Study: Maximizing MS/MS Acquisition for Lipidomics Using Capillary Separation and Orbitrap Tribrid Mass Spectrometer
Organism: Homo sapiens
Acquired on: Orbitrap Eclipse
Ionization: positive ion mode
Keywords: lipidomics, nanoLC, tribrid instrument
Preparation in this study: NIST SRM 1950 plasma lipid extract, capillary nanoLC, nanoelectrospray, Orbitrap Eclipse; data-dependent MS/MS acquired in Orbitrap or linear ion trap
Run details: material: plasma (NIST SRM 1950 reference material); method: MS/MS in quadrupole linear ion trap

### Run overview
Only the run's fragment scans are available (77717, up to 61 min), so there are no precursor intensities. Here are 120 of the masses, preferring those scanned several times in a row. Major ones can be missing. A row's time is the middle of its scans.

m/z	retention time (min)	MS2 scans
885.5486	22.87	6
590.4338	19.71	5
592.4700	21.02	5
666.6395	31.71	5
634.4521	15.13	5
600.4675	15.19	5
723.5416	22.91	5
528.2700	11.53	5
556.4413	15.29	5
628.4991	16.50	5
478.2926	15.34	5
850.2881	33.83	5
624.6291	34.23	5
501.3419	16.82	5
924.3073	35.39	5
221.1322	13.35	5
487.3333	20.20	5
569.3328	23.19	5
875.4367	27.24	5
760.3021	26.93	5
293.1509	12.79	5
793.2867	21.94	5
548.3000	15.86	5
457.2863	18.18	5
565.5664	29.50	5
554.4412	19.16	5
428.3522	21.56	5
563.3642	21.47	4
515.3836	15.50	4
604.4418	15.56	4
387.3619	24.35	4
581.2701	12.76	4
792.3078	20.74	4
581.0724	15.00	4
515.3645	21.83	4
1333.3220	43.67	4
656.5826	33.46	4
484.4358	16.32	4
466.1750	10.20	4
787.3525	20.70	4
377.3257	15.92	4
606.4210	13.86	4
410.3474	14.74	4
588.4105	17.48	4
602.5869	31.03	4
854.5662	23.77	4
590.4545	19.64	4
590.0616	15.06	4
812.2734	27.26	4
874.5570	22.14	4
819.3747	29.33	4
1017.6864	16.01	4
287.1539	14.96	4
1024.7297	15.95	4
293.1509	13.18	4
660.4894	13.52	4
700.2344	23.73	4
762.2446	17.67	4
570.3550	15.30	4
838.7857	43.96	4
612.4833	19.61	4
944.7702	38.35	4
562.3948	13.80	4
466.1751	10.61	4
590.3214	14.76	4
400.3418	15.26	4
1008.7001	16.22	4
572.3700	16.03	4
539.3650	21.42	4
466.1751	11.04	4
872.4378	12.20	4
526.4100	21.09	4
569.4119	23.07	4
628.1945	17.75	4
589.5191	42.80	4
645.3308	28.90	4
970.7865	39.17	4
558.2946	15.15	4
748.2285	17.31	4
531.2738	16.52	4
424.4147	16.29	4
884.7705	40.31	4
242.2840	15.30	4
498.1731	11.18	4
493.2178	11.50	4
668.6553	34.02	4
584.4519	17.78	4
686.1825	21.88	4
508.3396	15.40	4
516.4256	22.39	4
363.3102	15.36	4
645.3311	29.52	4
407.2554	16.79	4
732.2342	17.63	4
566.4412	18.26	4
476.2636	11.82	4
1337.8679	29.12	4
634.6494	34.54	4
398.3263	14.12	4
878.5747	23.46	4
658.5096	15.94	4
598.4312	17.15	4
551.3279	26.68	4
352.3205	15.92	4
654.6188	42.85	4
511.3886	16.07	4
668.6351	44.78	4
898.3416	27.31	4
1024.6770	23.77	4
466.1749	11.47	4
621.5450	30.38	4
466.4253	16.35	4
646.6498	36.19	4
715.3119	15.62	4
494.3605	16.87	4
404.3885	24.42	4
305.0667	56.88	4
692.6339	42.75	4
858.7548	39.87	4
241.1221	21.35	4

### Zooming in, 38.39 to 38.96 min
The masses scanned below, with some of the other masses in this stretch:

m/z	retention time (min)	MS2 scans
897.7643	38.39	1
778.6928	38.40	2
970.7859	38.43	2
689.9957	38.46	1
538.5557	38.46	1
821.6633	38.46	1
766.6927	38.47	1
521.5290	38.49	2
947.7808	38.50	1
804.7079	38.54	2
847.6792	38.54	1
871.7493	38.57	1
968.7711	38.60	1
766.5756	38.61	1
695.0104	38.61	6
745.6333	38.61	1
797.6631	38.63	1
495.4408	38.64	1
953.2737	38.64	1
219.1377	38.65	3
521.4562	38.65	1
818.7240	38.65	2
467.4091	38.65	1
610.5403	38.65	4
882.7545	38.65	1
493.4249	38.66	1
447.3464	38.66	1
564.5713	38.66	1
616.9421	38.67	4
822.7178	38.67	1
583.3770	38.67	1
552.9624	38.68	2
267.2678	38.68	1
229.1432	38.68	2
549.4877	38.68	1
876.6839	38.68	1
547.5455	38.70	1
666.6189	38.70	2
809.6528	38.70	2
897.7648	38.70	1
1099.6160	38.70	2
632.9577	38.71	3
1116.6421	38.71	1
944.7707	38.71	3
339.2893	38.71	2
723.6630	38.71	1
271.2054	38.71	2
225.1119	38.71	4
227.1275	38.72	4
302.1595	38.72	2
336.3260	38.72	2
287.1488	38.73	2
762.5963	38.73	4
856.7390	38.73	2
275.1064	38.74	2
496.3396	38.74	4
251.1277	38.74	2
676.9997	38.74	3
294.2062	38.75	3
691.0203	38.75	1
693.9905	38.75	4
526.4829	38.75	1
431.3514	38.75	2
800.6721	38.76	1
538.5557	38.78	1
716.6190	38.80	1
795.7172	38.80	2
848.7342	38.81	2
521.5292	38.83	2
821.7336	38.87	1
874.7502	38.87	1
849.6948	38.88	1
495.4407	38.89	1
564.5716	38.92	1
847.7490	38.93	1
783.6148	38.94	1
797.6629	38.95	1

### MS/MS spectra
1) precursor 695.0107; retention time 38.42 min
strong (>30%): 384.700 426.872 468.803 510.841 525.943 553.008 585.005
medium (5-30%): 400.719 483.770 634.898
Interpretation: Reads as inorganic or metal-containing ion. (p = 0.65)

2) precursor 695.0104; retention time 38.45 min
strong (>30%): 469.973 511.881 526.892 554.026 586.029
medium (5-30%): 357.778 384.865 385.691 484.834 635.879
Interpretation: Reads as inorganic or metal-containing ion. (p = 0.65)

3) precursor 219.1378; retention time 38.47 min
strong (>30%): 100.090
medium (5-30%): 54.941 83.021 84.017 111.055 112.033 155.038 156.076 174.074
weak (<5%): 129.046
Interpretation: Unknown.

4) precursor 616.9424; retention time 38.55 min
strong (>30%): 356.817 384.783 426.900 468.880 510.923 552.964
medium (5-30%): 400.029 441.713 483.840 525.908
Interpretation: Reads as inorganic or metal-containing ion. (p = 0.65)

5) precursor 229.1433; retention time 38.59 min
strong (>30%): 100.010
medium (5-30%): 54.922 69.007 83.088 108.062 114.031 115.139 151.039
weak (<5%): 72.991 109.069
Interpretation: The ion is C12H21O4+. This ion alone may not settle the call. Much of the strong signal is not assigned to this ion.

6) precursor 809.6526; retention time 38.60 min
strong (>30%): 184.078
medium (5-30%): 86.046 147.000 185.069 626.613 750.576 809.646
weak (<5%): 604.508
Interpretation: Ion formula probably C47H90N2O6P+. Much of the strong signal is not assigned to this ion.

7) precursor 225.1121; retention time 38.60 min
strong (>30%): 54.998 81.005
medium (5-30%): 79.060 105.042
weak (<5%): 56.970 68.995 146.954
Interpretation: The ion is C12H17O4+. A better scan would help confirm this. Much of the strong signal is not assigned to this ion.

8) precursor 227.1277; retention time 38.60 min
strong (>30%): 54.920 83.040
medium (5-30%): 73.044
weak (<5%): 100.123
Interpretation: The ion is C12H19O4+. A better scan would help confirm this. Much of the strong signal is not assigned to this ion.

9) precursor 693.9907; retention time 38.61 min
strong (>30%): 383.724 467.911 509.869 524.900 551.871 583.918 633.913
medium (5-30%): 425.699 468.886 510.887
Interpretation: Reads as inorganic or metal-containing ion. (p = 0.65)

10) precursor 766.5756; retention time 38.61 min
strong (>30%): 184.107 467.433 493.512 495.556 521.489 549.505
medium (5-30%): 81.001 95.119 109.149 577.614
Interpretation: Ion formula probably C44H81NO7P+. A better scan would help confirm this.

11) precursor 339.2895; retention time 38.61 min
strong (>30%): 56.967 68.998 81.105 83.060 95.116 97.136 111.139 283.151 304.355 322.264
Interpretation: No annotation.

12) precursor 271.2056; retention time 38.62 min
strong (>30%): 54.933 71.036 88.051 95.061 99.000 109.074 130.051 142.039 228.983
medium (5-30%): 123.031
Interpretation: Unknown.

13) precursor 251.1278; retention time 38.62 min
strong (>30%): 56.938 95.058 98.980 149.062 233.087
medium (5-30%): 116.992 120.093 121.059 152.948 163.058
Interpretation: Ion formula probably C14H19O4+. Much of the strong signal is not assigned to this ion.

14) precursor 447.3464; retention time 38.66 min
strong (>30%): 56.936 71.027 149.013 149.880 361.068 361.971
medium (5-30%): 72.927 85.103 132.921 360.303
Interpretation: Ion formula probably C28H47O4+. Much of the strong signal is not assigned to this ion.

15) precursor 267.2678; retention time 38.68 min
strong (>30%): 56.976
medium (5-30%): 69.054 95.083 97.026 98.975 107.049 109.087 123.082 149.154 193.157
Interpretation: Unassigned.

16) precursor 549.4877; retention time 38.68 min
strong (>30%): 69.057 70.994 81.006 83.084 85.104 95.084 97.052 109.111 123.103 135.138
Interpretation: Ion formula probably C35H65O4+.

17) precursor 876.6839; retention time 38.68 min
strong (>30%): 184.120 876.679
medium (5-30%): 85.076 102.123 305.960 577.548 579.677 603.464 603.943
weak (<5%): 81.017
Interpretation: Ion formula probably C52H95NO7P+. A better scan would help confirm this. Much of the strong signal is not assigned to this ion.

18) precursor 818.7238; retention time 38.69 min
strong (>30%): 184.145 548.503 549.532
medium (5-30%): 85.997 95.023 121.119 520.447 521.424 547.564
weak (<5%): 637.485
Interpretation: Ion formula probably C51H96NO6+. (p = 0.57).
Fragment ions: 548.503: C35H66NO3+

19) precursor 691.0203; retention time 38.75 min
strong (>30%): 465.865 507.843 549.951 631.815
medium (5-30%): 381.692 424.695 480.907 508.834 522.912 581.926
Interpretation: Reads as inorganic or metal-containing ion. (p = 0.65)

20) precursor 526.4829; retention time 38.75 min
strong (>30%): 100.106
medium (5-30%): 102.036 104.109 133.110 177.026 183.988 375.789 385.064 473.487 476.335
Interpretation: Ion formula probably C32H64NO4+. Much of the strong signal is not assigned to this ion.

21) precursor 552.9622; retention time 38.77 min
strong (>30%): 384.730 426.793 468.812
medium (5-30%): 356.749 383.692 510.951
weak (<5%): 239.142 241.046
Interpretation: Reads as inorganic or metal-containing ion. (p = 0.65)

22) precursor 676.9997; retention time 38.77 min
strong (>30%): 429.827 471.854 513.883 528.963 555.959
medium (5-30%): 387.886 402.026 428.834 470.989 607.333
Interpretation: Reads as inorganic or metal-containing ion. (p = 0.65)

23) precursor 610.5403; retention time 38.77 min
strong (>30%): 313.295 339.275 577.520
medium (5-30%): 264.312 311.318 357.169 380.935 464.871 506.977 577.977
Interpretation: Ion formula probably C37H72NO5+.

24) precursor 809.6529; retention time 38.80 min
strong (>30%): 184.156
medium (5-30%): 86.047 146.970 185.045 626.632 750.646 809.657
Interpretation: Probably SM 42:4;O2, C47H89N2O6P, as [M+H]+. A better scan would help confirm this. (p = 0.71)

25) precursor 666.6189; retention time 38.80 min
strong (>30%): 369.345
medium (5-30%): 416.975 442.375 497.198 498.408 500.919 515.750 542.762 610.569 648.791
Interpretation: Ion formula probably C45H80NO2+. Much of the strong signal is not assigned to this ion.

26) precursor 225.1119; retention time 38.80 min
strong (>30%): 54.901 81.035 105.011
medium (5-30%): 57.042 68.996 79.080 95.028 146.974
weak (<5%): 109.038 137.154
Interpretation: The ion is C12H17O4+. A better scan would help confirm this. Much of the strong signal is not assigned to this ion.

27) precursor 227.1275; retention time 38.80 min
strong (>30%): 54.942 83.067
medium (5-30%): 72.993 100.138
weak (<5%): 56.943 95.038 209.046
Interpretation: Ion formula probably C12H19O4+. A better scan would help confirm this. Much of the strong signal is not assigned to this ion.

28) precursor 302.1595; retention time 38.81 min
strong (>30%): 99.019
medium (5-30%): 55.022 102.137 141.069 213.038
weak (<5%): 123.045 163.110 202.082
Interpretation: The ion is C14H24NO6+. A better scan would help confirm this. Much of the strong signal is not assigned to this ion.

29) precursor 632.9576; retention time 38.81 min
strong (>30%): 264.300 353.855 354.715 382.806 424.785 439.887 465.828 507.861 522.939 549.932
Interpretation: Reads as inorganic or metal-containing ion. (p = 0.65)

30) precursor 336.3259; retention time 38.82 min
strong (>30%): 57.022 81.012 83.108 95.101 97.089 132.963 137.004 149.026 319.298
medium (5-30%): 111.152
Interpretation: Ion formula probably C22H42NO+.

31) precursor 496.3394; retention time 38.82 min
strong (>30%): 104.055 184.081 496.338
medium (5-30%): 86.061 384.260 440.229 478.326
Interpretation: The ion is C24H51NO7P+. A better scan would help confirm this.

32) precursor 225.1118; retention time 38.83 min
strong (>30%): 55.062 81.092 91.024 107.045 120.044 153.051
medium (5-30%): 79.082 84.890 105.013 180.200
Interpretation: The ion is C12H17O4+. A better scan would help confirm this. Much of the strong signal is not assigned to this ion.

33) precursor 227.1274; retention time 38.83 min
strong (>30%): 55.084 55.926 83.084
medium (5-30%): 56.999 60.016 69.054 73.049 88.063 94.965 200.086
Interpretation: Ion formula probably C12H19O4+. A better scan would help confirm this. Much of the strong signal is not assigned to this ion.

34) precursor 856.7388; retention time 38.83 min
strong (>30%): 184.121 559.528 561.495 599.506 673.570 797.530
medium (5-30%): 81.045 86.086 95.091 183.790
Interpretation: Ion formula probably C54H98NO6+. Much of the strong signal is not assigned to this ion.

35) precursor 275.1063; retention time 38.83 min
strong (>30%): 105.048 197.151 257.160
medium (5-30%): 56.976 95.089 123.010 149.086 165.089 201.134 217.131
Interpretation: No confident match or formula.

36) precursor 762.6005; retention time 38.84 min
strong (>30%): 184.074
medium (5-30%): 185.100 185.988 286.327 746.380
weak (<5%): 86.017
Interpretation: Fragments are those of a phosphatidylcholine. Mass fits PC 34:0, C42H84NO8P, as [M+H]+.

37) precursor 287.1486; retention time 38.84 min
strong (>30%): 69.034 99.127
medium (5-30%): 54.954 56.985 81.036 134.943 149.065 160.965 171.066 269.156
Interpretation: Unknown.

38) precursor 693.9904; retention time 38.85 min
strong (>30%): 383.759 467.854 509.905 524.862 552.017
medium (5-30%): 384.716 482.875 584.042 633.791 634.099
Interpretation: Reads as inorganic or metal-containing ion. (p = 0.65)

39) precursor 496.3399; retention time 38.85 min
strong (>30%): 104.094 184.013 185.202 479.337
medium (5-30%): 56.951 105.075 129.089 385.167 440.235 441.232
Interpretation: Ion formula probably C24H51NO7P+. A better scan would help confirm this.

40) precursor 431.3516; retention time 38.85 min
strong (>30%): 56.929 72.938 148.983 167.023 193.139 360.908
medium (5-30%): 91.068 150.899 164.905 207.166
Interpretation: No annotation.

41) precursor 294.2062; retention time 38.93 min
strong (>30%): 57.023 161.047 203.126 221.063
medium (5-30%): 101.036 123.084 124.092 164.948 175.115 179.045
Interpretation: The ion is C17H28NO3+. A better scan would help confirm this. Much of the strong signal is not assigned to this ion.

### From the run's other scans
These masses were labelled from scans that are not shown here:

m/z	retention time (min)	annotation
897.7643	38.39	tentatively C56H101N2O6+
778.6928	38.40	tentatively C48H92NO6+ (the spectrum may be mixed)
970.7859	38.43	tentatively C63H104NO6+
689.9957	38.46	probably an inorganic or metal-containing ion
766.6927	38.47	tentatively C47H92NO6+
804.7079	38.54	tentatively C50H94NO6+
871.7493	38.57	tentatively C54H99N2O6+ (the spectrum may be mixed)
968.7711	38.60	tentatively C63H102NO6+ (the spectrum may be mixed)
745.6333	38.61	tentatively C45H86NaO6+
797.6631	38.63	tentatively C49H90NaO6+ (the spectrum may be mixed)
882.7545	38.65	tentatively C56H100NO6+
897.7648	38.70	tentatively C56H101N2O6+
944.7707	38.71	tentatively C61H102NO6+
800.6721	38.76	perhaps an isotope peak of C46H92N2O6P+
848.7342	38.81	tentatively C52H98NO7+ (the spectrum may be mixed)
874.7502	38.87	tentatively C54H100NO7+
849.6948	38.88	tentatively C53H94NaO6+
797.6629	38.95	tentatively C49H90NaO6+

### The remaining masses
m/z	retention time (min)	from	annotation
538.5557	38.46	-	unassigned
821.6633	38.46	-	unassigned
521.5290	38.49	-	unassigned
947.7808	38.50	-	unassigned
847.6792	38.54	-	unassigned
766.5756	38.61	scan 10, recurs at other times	tentatively C44H81NO7P+ (perhaps background, or a peak's tail)
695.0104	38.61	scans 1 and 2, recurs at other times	probably an inorganic or metal-containing ion (perhaps background, or a peak's tail)
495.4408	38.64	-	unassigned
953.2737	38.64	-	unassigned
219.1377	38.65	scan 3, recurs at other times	unassigned (perhaps background, or a peak's tail)
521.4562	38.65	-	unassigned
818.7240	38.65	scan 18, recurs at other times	tentatively C51H96NO6+ (perhaps background, or a peak's tail)
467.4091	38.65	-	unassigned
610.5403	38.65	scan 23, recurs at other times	tentatively C37H72NO5+ (perhaps background, or a peak's tail)
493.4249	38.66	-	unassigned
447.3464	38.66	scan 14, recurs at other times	tentatively C28H47O4+ (the spectrum may be mixed) (perhaps background, or a peak's tail)
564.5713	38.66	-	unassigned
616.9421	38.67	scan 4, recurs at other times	probably an inorganic or metal-containing ion (perhaps background, or a peak's tail)
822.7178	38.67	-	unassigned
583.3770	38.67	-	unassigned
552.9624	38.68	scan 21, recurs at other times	probably an inorganic or metal-containing ion (perhaps background, or a peak's tail)
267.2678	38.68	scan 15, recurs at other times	unassigned (perhaps background, or a peak's tail)
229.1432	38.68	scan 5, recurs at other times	probably C12H21O4+ (the spectrum may be mixed) (perhaps background, or a peak's tail)
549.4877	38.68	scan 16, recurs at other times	tentatively C35H65O4+ (perhaps background, or a peak's tail)
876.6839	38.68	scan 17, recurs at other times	tentatively C52H95NO7P+ (the spectrum may be mixed) (perhaps background, or a peak's tail)
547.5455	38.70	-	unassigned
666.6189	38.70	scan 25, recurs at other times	tentatively C45H80NO2+ (the spectrum may be mixed) (perhaps background, or a peak's tail)
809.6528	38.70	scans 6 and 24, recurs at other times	likely SM 42:4;O2, C47H89N2O6P [M+H]+ (perhaps background, or a peak's tail)
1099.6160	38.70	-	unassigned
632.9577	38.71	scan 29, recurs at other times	probably an inorganic or metal-containing ion (perhaps background, or a peak's tail)
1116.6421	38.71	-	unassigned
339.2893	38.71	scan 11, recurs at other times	unassigned (perhaps background, or a peak's tail)
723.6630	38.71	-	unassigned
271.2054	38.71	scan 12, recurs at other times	unassigned (perhaps background, or a peak's tail)
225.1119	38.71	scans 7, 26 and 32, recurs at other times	probably C12H17O4+ (the spectrum may be mixed) (perhaps background, or a peak's tail)
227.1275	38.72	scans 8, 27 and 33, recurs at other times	probably C12H19O4+ (the spectrum may be mixed) (perhaps background, or a peak's tail)
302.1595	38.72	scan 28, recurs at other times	probably C14H24NO6+ (the spectrum may be mixed) (perhaps background, or a peak's tail)
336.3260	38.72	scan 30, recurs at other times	tentatively C22H42NO+ (perhaps background, or a peak's tail)
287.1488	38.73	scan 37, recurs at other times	unassigned (perhaps background, or a peak's tail)
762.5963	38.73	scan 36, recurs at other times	PC 34:0, C42H84NO8P [M+H]+ (perhaps background, or a peak's tail)
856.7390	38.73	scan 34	tentatively C54H98NO6+ (the spectrum may be mixed)
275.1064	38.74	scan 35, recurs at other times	unassigned (perhaps background, or a peak's tail)
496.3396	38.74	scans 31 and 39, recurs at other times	probably C24H51NO7P+ (perhaps background, or a peak's tail)
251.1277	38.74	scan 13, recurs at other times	tentatively C14H19O4+ (the spectrum may be mixed) (perhaps background, or a peak's tail)
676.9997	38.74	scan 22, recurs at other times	probably an inorganic or metal-containing ion (perhaps background, or a peak's tail)
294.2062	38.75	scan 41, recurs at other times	probably C17H28NO3+ (the spectrum may be mixed) (perhaps background, or a peak's tail)
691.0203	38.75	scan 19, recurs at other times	probably an inorganic or metal-containing ion (perhaps background, or a peak's tail)
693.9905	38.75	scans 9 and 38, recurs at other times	probably an inorganic or metal-containing ion (perhaps background, or a peak's tail)
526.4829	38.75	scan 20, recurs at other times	tentatively C32H64NO4+ (the spectrum may be mixed) (perhaps background, or a peak's tail)
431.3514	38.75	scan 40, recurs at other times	unassigned (perhaps background, or a peak's tail)
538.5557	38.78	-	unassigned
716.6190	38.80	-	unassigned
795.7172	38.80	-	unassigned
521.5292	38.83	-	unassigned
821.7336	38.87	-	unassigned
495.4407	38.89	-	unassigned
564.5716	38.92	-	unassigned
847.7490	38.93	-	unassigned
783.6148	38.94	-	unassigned